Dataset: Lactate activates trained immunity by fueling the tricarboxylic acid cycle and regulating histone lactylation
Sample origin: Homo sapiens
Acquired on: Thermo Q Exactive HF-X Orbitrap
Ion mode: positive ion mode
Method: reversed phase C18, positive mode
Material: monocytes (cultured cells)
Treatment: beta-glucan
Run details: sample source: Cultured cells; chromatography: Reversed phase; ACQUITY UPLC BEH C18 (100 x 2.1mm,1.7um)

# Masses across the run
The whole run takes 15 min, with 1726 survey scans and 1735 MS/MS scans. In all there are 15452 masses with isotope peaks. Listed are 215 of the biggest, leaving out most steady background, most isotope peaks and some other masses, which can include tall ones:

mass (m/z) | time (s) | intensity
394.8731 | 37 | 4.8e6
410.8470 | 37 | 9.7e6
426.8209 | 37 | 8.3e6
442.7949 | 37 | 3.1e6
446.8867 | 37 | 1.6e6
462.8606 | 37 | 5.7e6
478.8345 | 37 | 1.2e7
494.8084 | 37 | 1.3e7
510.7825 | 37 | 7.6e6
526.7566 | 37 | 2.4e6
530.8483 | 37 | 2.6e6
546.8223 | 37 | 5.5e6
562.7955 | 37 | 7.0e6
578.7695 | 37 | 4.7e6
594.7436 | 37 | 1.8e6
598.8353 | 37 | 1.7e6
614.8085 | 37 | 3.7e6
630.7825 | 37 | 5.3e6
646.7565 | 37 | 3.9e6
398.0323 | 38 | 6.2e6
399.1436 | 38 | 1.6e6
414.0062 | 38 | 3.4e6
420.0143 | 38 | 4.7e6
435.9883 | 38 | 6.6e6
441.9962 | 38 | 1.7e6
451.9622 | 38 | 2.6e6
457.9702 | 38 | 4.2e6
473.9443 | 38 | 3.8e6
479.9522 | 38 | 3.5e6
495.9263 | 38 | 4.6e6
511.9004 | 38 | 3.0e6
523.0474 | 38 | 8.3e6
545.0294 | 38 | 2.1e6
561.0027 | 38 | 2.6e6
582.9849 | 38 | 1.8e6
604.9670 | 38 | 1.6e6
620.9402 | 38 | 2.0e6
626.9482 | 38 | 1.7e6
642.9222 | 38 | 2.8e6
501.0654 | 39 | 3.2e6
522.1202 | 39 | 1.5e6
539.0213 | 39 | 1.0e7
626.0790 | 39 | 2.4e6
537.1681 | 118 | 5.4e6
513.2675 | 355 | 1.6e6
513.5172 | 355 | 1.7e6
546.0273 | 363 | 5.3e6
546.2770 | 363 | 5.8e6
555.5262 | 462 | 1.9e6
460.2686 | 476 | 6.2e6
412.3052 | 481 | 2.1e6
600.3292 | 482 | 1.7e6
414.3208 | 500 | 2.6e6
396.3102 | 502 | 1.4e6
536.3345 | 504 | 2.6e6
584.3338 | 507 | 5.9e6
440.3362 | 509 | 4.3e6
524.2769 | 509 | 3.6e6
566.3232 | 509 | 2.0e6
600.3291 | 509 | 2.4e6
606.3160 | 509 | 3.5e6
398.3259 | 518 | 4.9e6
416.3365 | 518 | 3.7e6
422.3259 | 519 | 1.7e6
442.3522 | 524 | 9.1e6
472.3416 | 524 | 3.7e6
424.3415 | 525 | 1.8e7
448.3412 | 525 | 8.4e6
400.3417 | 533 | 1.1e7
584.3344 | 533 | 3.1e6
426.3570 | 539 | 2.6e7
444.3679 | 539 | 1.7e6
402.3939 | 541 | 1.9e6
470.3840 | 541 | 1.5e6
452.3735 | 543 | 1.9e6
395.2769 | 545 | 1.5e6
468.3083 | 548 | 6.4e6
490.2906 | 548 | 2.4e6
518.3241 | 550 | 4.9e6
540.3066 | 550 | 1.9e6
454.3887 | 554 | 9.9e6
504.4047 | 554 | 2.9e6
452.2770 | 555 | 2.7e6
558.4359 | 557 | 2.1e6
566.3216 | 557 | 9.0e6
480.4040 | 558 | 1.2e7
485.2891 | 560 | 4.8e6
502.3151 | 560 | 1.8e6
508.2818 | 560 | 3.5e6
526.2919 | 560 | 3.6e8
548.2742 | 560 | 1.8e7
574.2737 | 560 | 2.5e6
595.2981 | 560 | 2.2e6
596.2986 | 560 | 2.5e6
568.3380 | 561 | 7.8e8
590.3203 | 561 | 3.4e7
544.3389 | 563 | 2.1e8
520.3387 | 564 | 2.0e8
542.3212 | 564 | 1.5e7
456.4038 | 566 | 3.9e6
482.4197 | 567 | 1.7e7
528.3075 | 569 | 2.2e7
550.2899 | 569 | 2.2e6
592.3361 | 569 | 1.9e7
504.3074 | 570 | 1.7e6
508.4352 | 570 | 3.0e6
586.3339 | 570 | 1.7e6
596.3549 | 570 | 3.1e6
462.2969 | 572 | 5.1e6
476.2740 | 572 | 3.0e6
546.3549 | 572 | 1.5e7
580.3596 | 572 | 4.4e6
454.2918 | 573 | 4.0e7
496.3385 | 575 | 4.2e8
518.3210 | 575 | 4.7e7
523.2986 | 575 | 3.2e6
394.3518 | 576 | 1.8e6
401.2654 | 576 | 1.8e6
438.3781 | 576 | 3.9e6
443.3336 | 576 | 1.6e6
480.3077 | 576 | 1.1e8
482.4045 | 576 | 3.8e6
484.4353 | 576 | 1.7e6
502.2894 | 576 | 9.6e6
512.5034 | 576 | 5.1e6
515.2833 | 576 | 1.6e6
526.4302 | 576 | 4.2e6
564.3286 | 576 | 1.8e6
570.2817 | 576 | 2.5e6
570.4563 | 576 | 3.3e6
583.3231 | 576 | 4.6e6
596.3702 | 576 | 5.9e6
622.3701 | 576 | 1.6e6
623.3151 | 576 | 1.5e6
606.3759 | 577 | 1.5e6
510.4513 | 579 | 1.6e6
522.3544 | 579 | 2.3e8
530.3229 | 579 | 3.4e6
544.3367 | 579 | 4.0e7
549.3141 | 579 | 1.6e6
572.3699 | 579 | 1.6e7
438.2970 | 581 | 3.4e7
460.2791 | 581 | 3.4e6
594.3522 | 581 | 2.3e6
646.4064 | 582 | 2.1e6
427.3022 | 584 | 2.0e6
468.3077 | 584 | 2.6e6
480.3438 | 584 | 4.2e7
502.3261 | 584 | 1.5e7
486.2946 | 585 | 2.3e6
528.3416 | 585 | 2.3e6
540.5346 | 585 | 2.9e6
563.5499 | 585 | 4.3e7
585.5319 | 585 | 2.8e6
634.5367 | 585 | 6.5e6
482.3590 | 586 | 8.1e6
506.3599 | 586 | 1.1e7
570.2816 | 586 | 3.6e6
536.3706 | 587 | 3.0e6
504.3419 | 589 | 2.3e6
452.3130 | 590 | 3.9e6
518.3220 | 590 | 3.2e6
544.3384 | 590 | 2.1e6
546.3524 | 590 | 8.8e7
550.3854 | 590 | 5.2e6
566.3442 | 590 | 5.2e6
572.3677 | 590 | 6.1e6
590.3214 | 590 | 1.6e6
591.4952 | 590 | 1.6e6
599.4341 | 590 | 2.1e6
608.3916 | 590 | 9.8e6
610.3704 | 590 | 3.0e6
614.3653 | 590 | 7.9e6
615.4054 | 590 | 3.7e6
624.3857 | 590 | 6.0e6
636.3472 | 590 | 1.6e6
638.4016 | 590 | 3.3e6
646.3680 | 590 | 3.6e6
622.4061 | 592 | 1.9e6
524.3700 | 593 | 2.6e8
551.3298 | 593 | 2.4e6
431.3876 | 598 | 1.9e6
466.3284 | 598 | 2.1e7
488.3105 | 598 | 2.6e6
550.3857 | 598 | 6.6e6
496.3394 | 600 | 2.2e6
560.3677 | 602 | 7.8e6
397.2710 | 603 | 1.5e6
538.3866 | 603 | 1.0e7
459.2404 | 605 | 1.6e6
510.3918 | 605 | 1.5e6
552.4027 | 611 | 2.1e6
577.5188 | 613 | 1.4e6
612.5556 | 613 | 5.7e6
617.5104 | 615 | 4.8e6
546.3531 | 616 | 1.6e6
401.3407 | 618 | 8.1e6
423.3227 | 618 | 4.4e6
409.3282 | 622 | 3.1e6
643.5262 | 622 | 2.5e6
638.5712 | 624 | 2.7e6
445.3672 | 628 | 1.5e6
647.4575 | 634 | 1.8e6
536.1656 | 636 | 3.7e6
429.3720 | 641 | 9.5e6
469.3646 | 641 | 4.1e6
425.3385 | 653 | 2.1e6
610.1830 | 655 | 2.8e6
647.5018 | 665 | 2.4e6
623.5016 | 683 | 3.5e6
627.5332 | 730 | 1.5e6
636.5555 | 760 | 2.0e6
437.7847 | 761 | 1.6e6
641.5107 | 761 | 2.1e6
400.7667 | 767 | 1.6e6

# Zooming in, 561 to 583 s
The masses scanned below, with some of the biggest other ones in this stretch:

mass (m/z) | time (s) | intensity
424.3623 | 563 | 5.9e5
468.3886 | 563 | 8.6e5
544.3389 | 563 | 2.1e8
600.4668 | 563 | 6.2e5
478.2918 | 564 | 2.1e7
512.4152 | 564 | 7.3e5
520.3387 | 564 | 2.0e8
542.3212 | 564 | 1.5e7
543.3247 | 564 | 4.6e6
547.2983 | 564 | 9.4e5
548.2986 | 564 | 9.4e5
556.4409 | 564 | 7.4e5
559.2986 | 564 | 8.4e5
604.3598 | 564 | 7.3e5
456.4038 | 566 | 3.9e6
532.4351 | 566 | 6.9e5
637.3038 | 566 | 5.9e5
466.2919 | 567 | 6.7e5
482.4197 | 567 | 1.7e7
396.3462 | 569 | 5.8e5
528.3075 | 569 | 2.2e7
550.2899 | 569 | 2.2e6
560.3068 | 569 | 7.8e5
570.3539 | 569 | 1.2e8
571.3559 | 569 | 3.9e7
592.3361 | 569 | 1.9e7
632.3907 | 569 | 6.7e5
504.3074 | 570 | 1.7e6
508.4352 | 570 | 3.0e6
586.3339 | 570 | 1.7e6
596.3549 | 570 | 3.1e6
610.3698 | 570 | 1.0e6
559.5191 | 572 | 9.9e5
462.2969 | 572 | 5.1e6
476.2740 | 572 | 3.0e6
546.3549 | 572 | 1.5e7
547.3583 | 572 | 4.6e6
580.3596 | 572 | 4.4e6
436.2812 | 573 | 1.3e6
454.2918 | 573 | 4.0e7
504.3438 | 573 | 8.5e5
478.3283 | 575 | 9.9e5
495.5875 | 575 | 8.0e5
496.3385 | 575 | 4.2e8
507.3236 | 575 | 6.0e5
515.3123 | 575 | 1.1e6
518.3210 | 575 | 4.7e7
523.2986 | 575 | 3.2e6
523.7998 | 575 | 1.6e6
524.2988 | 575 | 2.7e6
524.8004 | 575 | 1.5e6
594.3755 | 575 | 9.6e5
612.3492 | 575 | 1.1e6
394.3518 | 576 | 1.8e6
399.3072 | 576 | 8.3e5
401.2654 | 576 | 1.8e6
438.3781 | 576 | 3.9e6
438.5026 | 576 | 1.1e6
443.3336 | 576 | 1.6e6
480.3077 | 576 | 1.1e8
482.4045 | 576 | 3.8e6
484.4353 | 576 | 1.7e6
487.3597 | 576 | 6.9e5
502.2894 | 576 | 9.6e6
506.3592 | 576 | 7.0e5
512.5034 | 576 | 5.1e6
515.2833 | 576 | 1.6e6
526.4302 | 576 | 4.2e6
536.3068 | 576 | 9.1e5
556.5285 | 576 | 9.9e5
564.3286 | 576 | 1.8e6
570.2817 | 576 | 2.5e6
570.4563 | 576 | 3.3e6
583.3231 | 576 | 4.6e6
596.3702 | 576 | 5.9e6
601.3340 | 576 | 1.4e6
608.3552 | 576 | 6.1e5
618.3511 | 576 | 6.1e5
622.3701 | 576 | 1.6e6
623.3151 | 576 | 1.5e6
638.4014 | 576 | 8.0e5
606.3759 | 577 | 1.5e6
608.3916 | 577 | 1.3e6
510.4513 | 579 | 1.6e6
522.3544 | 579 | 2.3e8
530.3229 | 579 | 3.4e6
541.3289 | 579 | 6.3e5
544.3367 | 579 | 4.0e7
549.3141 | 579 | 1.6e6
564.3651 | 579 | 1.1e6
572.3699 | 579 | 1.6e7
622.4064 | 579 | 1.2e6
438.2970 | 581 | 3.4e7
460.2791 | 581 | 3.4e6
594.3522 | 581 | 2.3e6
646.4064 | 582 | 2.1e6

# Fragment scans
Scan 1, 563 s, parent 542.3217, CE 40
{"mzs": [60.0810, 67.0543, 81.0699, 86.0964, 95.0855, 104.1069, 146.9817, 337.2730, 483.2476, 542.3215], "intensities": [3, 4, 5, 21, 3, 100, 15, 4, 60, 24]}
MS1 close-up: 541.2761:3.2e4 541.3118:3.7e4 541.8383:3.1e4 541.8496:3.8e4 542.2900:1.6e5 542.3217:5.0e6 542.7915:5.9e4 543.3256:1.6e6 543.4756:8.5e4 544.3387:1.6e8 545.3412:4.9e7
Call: Likely formula C26H50NO7P ([M+Na]+, ion C26H50NNaO7P+). Likely class: Glycerophospholipids.

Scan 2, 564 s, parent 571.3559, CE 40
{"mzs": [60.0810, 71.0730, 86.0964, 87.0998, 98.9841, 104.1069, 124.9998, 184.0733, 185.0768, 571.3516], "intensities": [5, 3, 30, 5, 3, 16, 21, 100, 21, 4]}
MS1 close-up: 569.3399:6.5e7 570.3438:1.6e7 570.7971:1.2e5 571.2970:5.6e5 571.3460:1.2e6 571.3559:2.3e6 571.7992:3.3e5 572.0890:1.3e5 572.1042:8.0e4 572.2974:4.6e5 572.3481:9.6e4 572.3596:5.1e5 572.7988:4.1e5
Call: Tentative formulas, best first: C27H52N2NaO9+ 0.10. Fragments with one fitting formula: 104.1069 C5H14NO+, 86.0964 C5H12N+, 60.0810 C3H10N+. The spectrum may be mixed.

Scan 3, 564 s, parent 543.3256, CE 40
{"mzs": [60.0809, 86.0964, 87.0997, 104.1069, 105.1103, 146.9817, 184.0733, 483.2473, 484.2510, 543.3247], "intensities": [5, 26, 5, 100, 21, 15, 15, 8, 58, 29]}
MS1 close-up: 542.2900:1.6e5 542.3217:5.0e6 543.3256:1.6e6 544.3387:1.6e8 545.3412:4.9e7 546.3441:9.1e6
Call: Likely the lipid LPC 18:2 (C26H50NO7P, [M+Na]+). What was isolated is the M+1 isotope of that ion.

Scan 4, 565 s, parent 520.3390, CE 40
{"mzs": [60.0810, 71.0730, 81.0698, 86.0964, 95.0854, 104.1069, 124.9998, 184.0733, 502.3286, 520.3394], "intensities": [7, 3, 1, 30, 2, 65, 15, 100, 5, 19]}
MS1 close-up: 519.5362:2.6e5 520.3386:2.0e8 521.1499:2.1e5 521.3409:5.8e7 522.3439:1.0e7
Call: Elutes with scan 1, and the two masses fit one molecule, C26H50NO7P, as [M+Na]+ there and [M+H]+ here. lysophosphatidylcholine; LPC 18:2; C26H50NO7P; [M+H]+.

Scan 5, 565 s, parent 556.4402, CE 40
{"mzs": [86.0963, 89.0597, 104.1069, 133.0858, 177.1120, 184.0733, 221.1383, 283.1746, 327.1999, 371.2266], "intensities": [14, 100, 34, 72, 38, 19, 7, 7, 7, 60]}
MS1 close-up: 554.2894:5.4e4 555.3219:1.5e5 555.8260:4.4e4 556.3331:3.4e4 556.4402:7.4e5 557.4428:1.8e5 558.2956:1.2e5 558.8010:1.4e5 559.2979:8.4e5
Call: Ion formula C28H62NO9+; adduct and structure open. Likely class: Organooxygen compounds.

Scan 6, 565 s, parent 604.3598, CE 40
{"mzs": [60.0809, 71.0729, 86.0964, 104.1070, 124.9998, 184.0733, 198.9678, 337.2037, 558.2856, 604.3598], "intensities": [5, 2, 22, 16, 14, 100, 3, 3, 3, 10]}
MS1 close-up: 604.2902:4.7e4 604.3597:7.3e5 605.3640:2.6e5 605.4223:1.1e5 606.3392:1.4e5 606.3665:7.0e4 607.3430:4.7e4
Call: Ion formula probably C30H55NO9P+.

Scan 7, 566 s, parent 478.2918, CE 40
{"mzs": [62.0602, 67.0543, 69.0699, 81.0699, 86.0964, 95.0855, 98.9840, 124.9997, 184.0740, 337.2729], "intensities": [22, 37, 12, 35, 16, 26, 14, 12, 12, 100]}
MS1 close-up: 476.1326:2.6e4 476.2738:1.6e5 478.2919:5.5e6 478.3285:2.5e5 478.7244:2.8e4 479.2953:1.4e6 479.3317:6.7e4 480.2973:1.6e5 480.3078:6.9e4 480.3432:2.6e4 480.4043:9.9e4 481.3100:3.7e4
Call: Ion formula C23H45NO7P+; adduct and structure open. Likely class: Glycerophospholipids.

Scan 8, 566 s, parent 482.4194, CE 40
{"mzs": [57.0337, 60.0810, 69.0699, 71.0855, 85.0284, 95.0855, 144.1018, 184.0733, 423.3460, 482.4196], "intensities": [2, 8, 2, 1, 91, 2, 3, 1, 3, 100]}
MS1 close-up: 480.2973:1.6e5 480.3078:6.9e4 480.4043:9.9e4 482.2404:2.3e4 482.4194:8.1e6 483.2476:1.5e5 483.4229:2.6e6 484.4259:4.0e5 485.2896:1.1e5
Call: Level 3: CAR 22:1 | C29H55NO4 | [M+H]+.

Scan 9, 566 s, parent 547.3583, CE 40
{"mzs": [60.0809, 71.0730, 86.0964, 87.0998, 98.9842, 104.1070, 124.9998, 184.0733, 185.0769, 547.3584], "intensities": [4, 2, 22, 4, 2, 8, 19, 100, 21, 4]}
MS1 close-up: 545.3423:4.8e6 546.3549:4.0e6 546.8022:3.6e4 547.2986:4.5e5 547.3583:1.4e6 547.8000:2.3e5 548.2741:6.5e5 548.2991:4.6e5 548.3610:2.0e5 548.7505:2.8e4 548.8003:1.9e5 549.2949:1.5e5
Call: Likely the lipid LPC 20:3 or its isomer PC O-20:3 (C28H52NO7P, [M+H]+). What was isolated is the M+1 isotope of that ion.

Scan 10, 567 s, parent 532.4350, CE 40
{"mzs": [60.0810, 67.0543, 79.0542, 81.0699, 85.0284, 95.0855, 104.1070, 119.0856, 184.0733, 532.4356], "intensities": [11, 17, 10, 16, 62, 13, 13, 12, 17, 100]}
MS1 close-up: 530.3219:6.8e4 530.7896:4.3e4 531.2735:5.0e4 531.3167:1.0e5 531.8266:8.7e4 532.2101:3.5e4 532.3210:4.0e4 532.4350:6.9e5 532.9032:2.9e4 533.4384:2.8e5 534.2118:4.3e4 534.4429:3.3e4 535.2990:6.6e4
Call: Ion formula probably C33H58NO4+.

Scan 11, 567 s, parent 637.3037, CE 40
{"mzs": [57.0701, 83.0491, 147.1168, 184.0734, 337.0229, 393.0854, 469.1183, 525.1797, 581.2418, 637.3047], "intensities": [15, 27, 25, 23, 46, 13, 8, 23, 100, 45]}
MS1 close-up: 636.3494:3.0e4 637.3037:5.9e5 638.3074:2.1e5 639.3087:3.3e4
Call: Ion formula probably C33H51O8P2+.
Possible structures for C33H50O8P2 [M+H]+ (probability):
- CC(C)(C)c1ccc(OP2(=O)OCC3(CO2)COP(=O)(Oc2ccc(C(C)(C)C)cc2C(C)(C)C)OC3)c(C(C)(C)C)c1: 0.49
- other: 0.51

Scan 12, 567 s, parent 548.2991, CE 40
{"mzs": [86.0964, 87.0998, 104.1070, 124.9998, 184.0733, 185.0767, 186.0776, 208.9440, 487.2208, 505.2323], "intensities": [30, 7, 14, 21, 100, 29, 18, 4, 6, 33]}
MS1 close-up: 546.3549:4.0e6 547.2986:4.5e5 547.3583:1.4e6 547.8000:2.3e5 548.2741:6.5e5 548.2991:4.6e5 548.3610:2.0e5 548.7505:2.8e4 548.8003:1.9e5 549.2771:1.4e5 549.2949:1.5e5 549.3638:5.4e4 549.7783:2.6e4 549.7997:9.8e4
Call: Tentatively the lipid LPS 20:3 (C26H46NO9P, [M+H]+). The spectrum may be mixed.

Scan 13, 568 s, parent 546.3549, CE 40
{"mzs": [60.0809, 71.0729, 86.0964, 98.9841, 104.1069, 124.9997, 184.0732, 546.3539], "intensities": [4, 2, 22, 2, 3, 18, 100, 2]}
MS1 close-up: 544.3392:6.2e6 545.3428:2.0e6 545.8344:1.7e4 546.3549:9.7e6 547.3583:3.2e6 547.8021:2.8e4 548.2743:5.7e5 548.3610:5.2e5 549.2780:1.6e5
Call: lysophosphatidylcholine; LPC 20:3; C28H52NO7P; [M+H]+.

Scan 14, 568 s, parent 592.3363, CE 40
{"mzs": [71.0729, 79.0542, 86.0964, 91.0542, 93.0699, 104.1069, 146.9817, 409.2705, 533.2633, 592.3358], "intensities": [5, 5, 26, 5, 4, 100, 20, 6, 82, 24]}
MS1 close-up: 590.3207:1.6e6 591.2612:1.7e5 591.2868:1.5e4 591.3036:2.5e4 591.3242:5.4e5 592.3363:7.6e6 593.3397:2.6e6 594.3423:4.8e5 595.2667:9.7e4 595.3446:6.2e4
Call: Likely the lipid LPC 22:5 (C30H52NO7P, [M+Na]+).

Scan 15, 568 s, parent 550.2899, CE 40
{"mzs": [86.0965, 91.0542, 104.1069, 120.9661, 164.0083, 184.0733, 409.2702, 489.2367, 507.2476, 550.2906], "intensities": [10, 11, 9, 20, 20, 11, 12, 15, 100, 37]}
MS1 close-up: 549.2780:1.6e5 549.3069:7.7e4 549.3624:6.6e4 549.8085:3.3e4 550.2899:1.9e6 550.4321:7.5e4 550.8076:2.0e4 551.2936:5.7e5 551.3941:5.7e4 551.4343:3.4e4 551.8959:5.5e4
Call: Ion formula C27H46NNaO7P+; adduct and structure open. Likely class: Glycerophospholipids.

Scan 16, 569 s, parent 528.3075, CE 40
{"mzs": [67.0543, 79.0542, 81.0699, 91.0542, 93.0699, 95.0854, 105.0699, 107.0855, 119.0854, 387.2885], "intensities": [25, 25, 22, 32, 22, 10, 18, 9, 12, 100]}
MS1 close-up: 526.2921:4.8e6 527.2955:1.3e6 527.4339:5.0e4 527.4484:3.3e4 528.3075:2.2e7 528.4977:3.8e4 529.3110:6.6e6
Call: Lipid: LPE 22:5 (C27H46NO7P, [M+H]+).

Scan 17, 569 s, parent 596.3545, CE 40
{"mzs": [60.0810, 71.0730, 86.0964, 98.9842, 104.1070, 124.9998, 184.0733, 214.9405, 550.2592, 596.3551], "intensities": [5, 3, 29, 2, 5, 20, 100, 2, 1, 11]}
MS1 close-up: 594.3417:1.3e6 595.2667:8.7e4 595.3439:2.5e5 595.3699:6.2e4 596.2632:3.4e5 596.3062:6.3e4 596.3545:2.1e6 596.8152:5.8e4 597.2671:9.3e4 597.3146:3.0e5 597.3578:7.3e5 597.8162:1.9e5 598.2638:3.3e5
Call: Likely the lipid PC 20:1;O2 (C28H54NO10P, [M+H]+).

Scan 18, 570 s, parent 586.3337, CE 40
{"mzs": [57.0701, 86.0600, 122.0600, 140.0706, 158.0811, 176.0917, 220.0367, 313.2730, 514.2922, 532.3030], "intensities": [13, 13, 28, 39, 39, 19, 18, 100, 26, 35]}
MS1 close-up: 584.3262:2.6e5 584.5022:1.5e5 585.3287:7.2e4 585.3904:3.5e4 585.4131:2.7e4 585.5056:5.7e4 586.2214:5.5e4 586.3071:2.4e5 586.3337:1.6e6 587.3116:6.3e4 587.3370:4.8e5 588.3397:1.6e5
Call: Ion formula probably C26H53NO11P+.

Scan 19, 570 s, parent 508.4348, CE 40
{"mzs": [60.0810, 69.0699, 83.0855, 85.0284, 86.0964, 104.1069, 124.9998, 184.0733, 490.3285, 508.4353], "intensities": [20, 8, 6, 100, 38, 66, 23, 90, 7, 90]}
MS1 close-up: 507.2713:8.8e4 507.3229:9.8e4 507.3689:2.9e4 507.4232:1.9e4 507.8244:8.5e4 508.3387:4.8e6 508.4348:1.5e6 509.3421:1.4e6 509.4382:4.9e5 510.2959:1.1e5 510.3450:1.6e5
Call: Fragments with one fitting formula: 104.1069 C5H14NO+, 86.0964 C5H12N+, 85.0284 C4H5O2+, 69.0699 C5H9+, 60.0810 C3H10N+. The spectrum may be mixed.

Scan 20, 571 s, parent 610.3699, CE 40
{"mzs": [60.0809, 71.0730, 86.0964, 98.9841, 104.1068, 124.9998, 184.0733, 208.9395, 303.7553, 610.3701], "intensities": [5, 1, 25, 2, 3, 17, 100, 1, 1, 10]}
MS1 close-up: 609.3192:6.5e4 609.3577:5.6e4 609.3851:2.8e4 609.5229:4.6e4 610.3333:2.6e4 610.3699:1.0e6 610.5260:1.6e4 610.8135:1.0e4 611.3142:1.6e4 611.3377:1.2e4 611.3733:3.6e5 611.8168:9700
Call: Tentatively the lipid PC 21:1;O2 (C29H56NO10P, [M+H]+).

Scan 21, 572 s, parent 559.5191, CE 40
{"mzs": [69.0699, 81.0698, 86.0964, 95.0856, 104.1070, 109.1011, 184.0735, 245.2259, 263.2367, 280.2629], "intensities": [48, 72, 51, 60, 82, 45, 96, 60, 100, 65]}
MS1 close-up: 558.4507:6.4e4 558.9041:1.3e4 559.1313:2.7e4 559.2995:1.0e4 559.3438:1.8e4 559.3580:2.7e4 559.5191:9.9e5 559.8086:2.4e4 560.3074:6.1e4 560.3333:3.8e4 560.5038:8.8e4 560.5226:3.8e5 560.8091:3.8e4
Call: The ion at 280.2629 would be the monomer if this is a proton-bound dimer. Fragments with one fitting formula: 104.1070 C5H14NO+, 95.0856 C7H11+, 86.0964 C5H12N+, 81.0698 C6H9+, 69.0699 C5H9+.

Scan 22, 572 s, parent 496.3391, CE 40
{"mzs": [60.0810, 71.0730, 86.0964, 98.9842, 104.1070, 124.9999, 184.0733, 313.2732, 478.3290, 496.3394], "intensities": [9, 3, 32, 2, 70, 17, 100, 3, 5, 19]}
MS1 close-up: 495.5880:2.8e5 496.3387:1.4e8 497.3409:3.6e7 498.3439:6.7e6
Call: lysophosphatidylcholine; LPC 16:0; C24H50NO7P; [M+H]+.

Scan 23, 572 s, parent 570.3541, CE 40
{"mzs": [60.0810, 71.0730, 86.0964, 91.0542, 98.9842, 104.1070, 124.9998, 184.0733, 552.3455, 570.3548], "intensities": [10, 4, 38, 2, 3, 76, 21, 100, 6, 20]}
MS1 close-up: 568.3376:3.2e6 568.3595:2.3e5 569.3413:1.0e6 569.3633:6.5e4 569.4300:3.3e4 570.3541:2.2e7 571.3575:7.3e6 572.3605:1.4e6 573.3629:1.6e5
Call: Appears at about the same time as scan 14, and the two masses fit one molecule, C30H52NO7P, as [M+Na]+ there and [M+H]+ here. Lipid: LPC 22:5 (C30H52NO7P, [M+H]+).

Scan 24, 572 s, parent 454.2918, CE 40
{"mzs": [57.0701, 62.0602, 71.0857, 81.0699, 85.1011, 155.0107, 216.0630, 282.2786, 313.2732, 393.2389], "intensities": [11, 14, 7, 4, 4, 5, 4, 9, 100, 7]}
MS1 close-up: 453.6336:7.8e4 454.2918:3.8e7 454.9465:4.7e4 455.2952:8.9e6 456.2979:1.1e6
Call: Fragments are those of a lysophosphatidylethanolamine. Mass fits LPE 16:0, C21H44NO7P, as [M+H]+.

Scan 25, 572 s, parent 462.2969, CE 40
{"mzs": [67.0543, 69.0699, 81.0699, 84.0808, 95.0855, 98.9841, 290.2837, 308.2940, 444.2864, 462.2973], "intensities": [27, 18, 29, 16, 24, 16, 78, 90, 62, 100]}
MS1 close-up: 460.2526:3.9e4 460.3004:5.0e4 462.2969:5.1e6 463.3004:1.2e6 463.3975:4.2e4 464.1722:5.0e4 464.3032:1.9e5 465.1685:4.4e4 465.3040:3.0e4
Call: Likely the lipid LPE O-18:3 (C23H44NO6P, [M+H]+).

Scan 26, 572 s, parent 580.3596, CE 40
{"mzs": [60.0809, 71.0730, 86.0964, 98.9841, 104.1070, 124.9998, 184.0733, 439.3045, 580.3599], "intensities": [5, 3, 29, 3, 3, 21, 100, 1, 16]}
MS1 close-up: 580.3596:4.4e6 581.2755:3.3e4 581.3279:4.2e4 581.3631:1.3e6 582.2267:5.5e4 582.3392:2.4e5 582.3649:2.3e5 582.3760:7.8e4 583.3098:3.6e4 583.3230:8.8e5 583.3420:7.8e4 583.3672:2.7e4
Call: Likely formula C28H54NO9P ([M+H]+, ion C28H55NO9P+). Likely class: Glycerophospholipids.

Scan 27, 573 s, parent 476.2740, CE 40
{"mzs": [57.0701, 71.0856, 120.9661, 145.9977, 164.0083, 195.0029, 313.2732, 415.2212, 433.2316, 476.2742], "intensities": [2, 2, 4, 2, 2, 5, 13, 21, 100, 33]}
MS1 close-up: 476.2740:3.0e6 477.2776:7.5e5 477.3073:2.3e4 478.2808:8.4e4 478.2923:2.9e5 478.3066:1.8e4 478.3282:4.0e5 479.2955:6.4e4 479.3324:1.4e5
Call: Elutes with scan 24, and the two masses fit one molecule, C21H44NO7P, as [M+H]+ there and [M+Na]+ here. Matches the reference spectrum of LPE 16:0: C21H44NO7P, ion [M+Na]+. Belongs to lysophosphatidylethanolamine.

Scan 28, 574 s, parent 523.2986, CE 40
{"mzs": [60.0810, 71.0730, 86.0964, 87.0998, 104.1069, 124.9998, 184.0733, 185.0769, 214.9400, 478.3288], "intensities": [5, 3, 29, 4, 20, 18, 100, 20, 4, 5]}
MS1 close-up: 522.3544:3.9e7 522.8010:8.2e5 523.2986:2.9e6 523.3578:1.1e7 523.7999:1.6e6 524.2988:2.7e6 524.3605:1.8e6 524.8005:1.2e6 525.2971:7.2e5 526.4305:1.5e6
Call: Reads as multiply charged ion. Another ion of the same compound would help confirm this. The spectrum may be mixed.

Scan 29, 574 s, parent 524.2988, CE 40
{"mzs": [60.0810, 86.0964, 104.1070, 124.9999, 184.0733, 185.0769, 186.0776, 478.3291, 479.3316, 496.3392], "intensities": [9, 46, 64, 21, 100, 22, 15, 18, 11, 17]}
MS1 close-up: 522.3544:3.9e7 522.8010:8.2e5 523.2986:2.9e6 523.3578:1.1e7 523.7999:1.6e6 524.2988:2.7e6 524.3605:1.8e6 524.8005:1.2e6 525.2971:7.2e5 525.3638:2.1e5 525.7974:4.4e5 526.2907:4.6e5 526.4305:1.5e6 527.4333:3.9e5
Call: Reads as multiply charged ion. Another ion of the same compound would help confirm this. The spectrum may be mixed.

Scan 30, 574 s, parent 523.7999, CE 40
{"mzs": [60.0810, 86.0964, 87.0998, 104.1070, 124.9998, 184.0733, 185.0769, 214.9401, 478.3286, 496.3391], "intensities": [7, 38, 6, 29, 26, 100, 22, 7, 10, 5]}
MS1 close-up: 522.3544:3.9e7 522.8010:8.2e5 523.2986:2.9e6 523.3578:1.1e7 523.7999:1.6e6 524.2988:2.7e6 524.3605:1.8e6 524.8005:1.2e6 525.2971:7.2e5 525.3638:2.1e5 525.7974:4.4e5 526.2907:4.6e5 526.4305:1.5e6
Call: Fragments with one fitting formula: 104.1070 C5H14NO+, 86.0964 C5H12N+, 60.0810 C3H10N+. The spectrum may be mixed.

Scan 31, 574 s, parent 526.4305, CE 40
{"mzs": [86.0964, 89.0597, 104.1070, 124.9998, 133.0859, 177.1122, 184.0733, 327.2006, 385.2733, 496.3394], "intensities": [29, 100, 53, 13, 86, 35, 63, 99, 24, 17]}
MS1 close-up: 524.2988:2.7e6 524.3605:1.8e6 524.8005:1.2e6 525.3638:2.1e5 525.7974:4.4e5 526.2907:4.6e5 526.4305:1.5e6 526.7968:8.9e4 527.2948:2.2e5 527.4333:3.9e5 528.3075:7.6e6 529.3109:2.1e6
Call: Fragments with one fitting formula: 133.0859 C6H13O3+, 104.1070 C5H14NO+, 89.0597 C4H9O2+, 86.0964 C5H12N+.

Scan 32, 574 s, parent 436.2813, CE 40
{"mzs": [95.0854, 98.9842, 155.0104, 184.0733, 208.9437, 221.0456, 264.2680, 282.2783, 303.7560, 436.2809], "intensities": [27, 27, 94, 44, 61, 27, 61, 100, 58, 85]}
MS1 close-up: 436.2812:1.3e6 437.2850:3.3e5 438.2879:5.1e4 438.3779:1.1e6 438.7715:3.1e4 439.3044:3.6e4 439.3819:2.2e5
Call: Ion formula probably C21H43NO6P+.

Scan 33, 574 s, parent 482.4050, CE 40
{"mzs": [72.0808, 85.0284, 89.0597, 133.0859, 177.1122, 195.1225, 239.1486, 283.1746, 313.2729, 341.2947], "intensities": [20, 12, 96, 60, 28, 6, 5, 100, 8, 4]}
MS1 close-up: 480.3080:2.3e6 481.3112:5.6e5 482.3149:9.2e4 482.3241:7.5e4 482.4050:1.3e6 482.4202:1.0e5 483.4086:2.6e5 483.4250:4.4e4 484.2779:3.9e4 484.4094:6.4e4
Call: Ion formula C25H56NO7+; adduct and structure open. Likely class: Organooxygen compounds.

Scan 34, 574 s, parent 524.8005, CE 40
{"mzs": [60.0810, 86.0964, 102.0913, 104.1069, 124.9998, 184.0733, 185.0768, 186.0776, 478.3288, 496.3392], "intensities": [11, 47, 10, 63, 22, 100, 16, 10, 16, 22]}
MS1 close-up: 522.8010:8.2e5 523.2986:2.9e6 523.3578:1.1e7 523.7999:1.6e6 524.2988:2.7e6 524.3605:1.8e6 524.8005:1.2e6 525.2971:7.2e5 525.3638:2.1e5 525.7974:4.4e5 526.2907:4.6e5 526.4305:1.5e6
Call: Fragments with one fitting formula: 104.1069 C5H14NO+, 102.0913 C5H12NO+, 86.0964 C5H12N+, 60.0810 C3H10N+. The spectrum may be mixed.

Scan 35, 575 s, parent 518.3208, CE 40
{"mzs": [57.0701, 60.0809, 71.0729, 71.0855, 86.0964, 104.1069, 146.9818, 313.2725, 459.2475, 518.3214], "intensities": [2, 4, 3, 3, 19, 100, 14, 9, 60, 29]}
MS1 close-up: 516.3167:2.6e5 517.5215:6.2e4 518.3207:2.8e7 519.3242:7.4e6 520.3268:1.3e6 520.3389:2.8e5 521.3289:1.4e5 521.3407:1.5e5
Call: Appears at about the same time as scan 22, and the two masses fit one molecule, C24H50NO7P, as [M+H]+ there and [M+Na]+ here. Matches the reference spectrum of LPC 16:0: C24H50NO7P, ion [M+Na]+. Compound class: lysophosphatidylcholine.

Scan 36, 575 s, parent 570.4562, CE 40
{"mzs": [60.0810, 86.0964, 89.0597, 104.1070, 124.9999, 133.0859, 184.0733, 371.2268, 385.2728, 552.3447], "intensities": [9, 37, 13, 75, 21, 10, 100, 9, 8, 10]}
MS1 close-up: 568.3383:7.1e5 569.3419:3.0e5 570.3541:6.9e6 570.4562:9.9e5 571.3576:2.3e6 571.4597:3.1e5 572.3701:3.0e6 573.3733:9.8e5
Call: Fragments with one fitting formula: 133.0859 C6H13O3+, 104.1070 C5H14NO+, 89.0597 C4H9O2+, 86.0964 C5H12N+, 60.0810 C3H10N+. The spectrum may be mixed.

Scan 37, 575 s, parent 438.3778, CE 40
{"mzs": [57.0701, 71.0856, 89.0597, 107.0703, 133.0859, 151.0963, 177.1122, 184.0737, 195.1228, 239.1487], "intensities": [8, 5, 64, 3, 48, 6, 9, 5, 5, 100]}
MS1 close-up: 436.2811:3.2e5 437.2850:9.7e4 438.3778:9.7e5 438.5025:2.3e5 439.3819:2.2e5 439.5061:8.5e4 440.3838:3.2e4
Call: Likely formula C23H48O6 ([M+NH4]+, ion C23H52NO6+). Likely class: Organooxygen compounds.
Possible structures for C23H48O6 [M+NH4]+ (probability):
- 2-[2-[2-[2-(2-tridecoxyethoxy)ethoxy]ethoxy]ethoxy]ethanol, CCCCCCCCCCCCCOCCOCCOCCOCCOCCO: 0.20
- CCCCCCCCCCCC(C)OCCOCCOCCOCCOCCO (in silico): 0.11
- other: 0.69

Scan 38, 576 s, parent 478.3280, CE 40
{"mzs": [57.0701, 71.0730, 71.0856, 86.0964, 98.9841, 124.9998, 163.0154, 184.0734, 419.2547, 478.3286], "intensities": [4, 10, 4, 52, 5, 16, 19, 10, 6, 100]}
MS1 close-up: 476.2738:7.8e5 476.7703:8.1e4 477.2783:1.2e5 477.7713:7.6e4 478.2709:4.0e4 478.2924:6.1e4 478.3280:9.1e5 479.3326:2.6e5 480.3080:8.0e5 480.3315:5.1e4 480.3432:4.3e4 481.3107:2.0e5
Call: Elutes with scan 22, and together they fit one molecule, C24H50NO7P, as [M+H]+ there and [M+H-H2O]+ here. Likely the lipid LPC 16:0 (C24H50NO7P, [M+H-H2O]+).

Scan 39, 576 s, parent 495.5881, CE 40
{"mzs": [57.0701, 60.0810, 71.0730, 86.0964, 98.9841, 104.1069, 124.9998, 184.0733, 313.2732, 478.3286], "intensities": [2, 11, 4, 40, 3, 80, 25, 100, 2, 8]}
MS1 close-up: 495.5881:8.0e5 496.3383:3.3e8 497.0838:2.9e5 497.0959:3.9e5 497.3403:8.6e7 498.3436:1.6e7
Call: Fragments with one fitting formula: 104.1069 C5H14NO+, 86.0964 C5H12N+, 60.0810 C3H10N+. The spectrum may be mixed.

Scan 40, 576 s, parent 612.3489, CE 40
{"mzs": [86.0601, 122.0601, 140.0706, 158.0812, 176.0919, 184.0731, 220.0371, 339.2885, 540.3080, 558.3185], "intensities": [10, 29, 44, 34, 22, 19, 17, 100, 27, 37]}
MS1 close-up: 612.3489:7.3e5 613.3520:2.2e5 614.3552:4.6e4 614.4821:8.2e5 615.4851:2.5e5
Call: Tentative formulas, best first: C28H55NO11P+ 0.68; C33H51NNaO8+ 0.16. The first would be C28H54NO11P as [M+H]+. Precursor loses 3 H2O to 558.3185. Fragments with one fitting formula: 158.0812 C7H12NO3+, 140.0706 C7H10NO2+, 122.0601 C7H8NO+, 86.0601 C4H8NO+.

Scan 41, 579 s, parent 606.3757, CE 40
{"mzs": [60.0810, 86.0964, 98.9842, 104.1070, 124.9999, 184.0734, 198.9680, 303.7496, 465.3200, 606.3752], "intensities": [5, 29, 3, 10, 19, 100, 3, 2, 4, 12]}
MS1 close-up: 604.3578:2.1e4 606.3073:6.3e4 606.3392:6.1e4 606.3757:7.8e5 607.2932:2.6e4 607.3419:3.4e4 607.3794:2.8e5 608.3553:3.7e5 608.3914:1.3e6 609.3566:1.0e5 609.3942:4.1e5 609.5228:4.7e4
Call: Tentatively the lipid PC 22:2;O (C30H56NO9P, [M+H]+).

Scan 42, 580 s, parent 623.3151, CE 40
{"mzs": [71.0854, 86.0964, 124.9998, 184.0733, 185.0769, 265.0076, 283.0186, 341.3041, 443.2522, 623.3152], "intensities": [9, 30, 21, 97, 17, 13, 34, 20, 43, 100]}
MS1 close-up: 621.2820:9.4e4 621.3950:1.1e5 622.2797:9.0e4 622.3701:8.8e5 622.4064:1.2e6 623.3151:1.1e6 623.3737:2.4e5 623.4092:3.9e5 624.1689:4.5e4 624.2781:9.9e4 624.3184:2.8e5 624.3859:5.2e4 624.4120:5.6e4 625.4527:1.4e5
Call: Precursor loses C6H12O6 to 443.2522. Fragments with one fitting formula: 86.0964 C5H12N+, 71.0854 C5H11+.

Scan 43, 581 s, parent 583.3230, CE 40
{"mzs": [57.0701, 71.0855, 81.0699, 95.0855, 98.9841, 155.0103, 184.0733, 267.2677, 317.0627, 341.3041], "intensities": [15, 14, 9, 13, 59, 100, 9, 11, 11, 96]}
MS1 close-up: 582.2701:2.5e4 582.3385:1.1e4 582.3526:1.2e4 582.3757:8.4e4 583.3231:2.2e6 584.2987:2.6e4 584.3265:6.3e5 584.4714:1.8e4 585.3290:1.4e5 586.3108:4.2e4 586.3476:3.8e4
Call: Likely the lipid LPI 18:0 (C27H53O12P, [M+H-H2O]+).

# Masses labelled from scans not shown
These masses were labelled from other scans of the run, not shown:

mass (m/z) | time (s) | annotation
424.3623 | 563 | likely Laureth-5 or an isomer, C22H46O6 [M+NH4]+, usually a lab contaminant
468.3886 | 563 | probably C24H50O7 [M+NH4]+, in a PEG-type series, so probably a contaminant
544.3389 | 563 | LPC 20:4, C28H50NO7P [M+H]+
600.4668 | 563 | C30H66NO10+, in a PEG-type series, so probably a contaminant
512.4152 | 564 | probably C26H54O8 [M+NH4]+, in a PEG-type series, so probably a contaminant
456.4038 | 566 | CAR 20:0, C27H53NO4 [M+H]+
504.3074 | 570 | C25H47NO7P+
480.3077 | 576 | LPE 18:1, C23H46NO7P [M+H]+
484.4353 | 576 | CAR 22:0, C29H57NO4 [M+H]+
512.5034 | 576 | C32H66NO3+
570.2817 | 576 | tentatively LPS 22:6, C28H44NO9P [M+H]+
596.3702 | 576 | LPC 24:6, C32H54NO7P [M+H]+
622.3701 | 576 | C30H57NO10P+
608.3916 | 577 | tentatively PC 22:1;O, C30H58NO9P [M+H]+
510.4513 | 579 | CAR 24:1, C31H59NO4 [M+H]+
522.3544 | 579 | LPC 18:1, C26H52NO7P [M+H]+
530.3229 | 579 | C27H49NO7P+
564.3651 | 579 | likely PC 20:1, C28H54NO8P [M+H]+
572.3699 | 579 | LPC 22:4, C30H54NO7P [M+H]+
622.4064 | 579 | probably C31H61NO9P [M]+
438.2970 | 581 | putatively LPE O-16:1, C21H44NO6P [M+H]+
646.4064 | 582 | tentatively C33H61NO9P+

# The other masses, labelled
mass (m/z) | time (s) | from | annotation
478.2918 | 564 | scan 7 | C23H45NO7P+
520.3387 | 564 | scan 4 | LPC 18:2, C26H50NO7P [M+H]+
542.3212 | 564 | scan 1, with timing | probably [M+Na]+ of the molecule that gives 520.3387 (LPC 18:2)
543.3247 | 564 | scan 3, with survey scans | probably an isotope peak of 542.3212
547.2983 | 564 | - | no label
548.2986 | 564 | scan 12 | tentatively LPS 20:3, C26H46NO9P [M+H]+ (the spectrum may be mixed)
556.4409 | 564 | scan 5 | C28H62NO9+, in a PEG-type series, so probably a contaminant
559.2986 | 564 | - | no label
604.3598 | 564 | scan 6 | tentatively C30H55NO9P+
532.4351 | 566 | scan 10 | tentatively C33H58NO4+
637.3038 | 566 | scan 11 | tentatively C33H51O8P2+
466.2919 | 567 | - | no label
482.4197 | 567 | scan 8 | CAR 22:1, C29H55NO4 [M+H]+
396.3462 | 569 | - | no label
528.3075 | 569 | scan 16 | LPE 22:5, C27H46NO7P [M+H]+
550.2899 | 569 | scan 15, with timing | probably [M+Na]+ of the molecule that gives 528.3075 (LPE 22:5)
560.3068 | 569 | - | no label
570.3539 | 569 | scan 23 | LPC 22:5, C30H52NO7P [M+H]+
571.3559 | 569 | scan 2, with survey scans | probably an isotope peak of 570.3539
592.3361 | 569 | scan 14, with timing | probably [M+Na]+ of the molecule that gives 570.3539 (LPC 22:5)
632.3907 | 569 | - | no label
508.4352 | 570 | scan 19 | no label
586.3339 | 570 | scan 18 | tentatively C26H53NO11P+
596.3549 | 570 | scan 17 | likely PC 20:1;O2, C28H54NO10P [M+H]+
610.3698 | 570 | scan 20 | tentatively PC 21:1;O2, C29H56NO10P [M+H]+
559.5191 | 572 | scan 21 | no label
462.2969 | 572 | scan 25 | likely LPE O-18:3, C23H44NO6P [M+H]+
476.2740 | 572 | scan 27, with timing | probably [M+Na]+ of the molecule that gives 454.2918 (LPE 16:0)
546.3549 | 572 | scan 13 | LPC 20:3, C28H52NO7P [M+H]+
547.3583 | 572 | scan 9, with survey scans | probably an isotope peak of 546.3549
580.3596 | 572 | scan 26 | probably C28H54NO9P [M+H]+
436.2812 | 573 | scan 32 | tentatively C21H43NO6P+
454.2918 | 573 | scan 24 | LPE 16:0, C21H44NO7P [M+H]+
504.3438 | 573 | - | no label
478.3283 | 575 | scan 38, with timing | probably [M+H-H2O]+ of the molecule that gives 496.3385 (LPC 16:0)
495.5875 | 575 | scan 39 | no label
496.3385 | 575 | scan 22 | LPC 16:0, C24H50NO7P [M+H]+
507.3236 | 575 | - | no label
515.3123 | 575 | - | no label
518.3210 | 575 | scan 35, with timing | probably [M+Na]+ of the molecule that gives 496.3385 (LPC 16:0)
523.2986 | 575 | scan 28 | probably a multiply charged ion
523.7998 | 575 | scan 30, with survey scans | probably an isotope peak of 523.2986
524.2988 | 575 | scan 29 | probably a multiply charged ion
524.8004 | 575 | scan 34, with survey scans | probably an isotope peak of 524.2988
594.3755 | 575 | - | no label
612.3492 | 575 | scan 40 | no label
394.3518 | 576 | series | likely a PEG-type polymer or detergent, one of a series 44.026 Da apart in neutral mass
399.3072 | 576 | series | likely a PEG-type polymer or detergent, one of a series 44.026 Da apart in neutral mass
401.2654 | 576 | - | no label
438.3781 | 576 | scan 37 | probably C23H48O6 [M+NH4]+, in a PEG-type series, so probably a contaminant
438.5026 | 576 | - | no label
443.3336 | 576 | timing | probably [M+Na]+ of the molecule that gives 438.3781 (C23H48O6), in a PEG-type series, so probably a contaminant
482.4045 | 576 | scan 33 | C25H56NO7+, in a PEG-type series, so probably a contaminant
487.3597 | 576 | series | likely a PEG-type polymer or detergent, one of a series 44.026 Da apart in neutral mass
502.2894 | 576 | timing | probably [M+Na]+ of the molecule that gives 480.3077 (LPE 18:1)
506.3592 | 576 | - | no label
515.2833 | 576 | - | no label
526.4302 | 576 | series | likely a PEG-type polymer or detergent, one of a series 44.026 Da apart in neutral mass
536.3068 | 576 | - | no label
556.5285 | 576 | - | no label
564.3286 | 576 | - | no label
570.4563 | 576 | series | likely a PEG-type polymer or detergent, one of a series 44.026 Da apart in neutral mass
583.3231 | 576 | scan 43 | likely LPI 18:0, C27H53O12P [M+H-H2O]+
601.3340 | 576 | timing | probably [M+H]+ of the molecule that gives 583.3231 (likely LPI 18:0)
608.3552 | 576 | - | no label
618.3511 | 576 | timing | probably [M+Na]+ of the molecule that gives 596.3702 (LPC 24:6)
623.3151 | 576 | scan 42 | no label
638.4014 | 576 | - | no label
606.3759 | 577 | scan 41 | tentatively PC 22:2;O, C30H56NO9P [M+H]+
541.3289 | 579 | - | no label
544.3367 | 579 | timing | probably [M+Na]+ of the molecule that gives 522.3544 (LPC 18:1)
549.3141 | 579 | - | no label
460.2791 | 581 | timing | probably [M+Na]+ of the molecule that gives 438.2970 (putatively LPE O-16:1)
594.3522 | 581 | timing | probably [M+Na]+ of the molecule that gives 572.3699 (LPC 22:4)

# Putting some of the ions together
- At 564 s, 2 masses probably come from one molecule, LPC 18:2 (C26H50NO7P): 520.3387 [M+H]+ and 542.3212 [M+Na]+.
- At 569 s, 2 masses probably come from one molecule, LPC 22:5 (C30H52NO7P): 570.3539 [M+H]+ and 592.3361 [M+Na]+.
- At 569 s, 2 masses probably come from one molecule, LPE 22:5 (C27H46NO7P): 528.3075 [M+H]+ and 550.2899 [M+Na]+.
- At 573 s, 2 masses probably come from one molecule, LPE 16:0 (C21H44NO7P): 454.2918 [M+H]+ and 476.2740 [M+Na]+.
- At 575 s, 3 masses probably come from one molecule, LPC 16:0 (C24H50NO7P): 496.3385 [M+H]+, 518.3210 [M+Na]+ and 478.3283 [M+H-H2O]+.
- At 576 s, 2 masses probably come from one molecule, LPE 18:1 (C23H46NO7P): 480.3077 [M+H]+ and 502.2894 [M+Na]+.
- At 576 s, 2 masses probably come from one molecule, LPC 24:6 (C32H54NO7P): 596.3702 [M+H]+ and 618.3511 [M+Na]+.
- At 576 s, 2 masses probably come from one molecule, likely LPI 18:0 (C27H53O12P): 583.3231 [M+H-H2O]+ and 601.3340 [M+H]+.
- At 576 s, 2 masses probably come from one molecule, C23H48O6, in a PEG-type series, so probably a contaminant: 438.3781 [M+NH4]+ and 443.3336 [M+Na]+.
- At 579 s, 2 masses probably come from one molecule, LPC 18:1 (C26H52NO7P): 522.3544 [M+H]+ and 544.3367 [M+Na]+.
- At 579 s, 2 masses probably come from one molecule, LPC 22:4 (C30H54NO7P): 572.3699 [M+H]+ and 594.3522 [M+Na]+.
- At 581 s, 2 masses probably come from one molecule, putatively LPE O-16:1 (C21H44NO6P): 438.2970 [M+H]+ and 460.2791 [M+Na]+.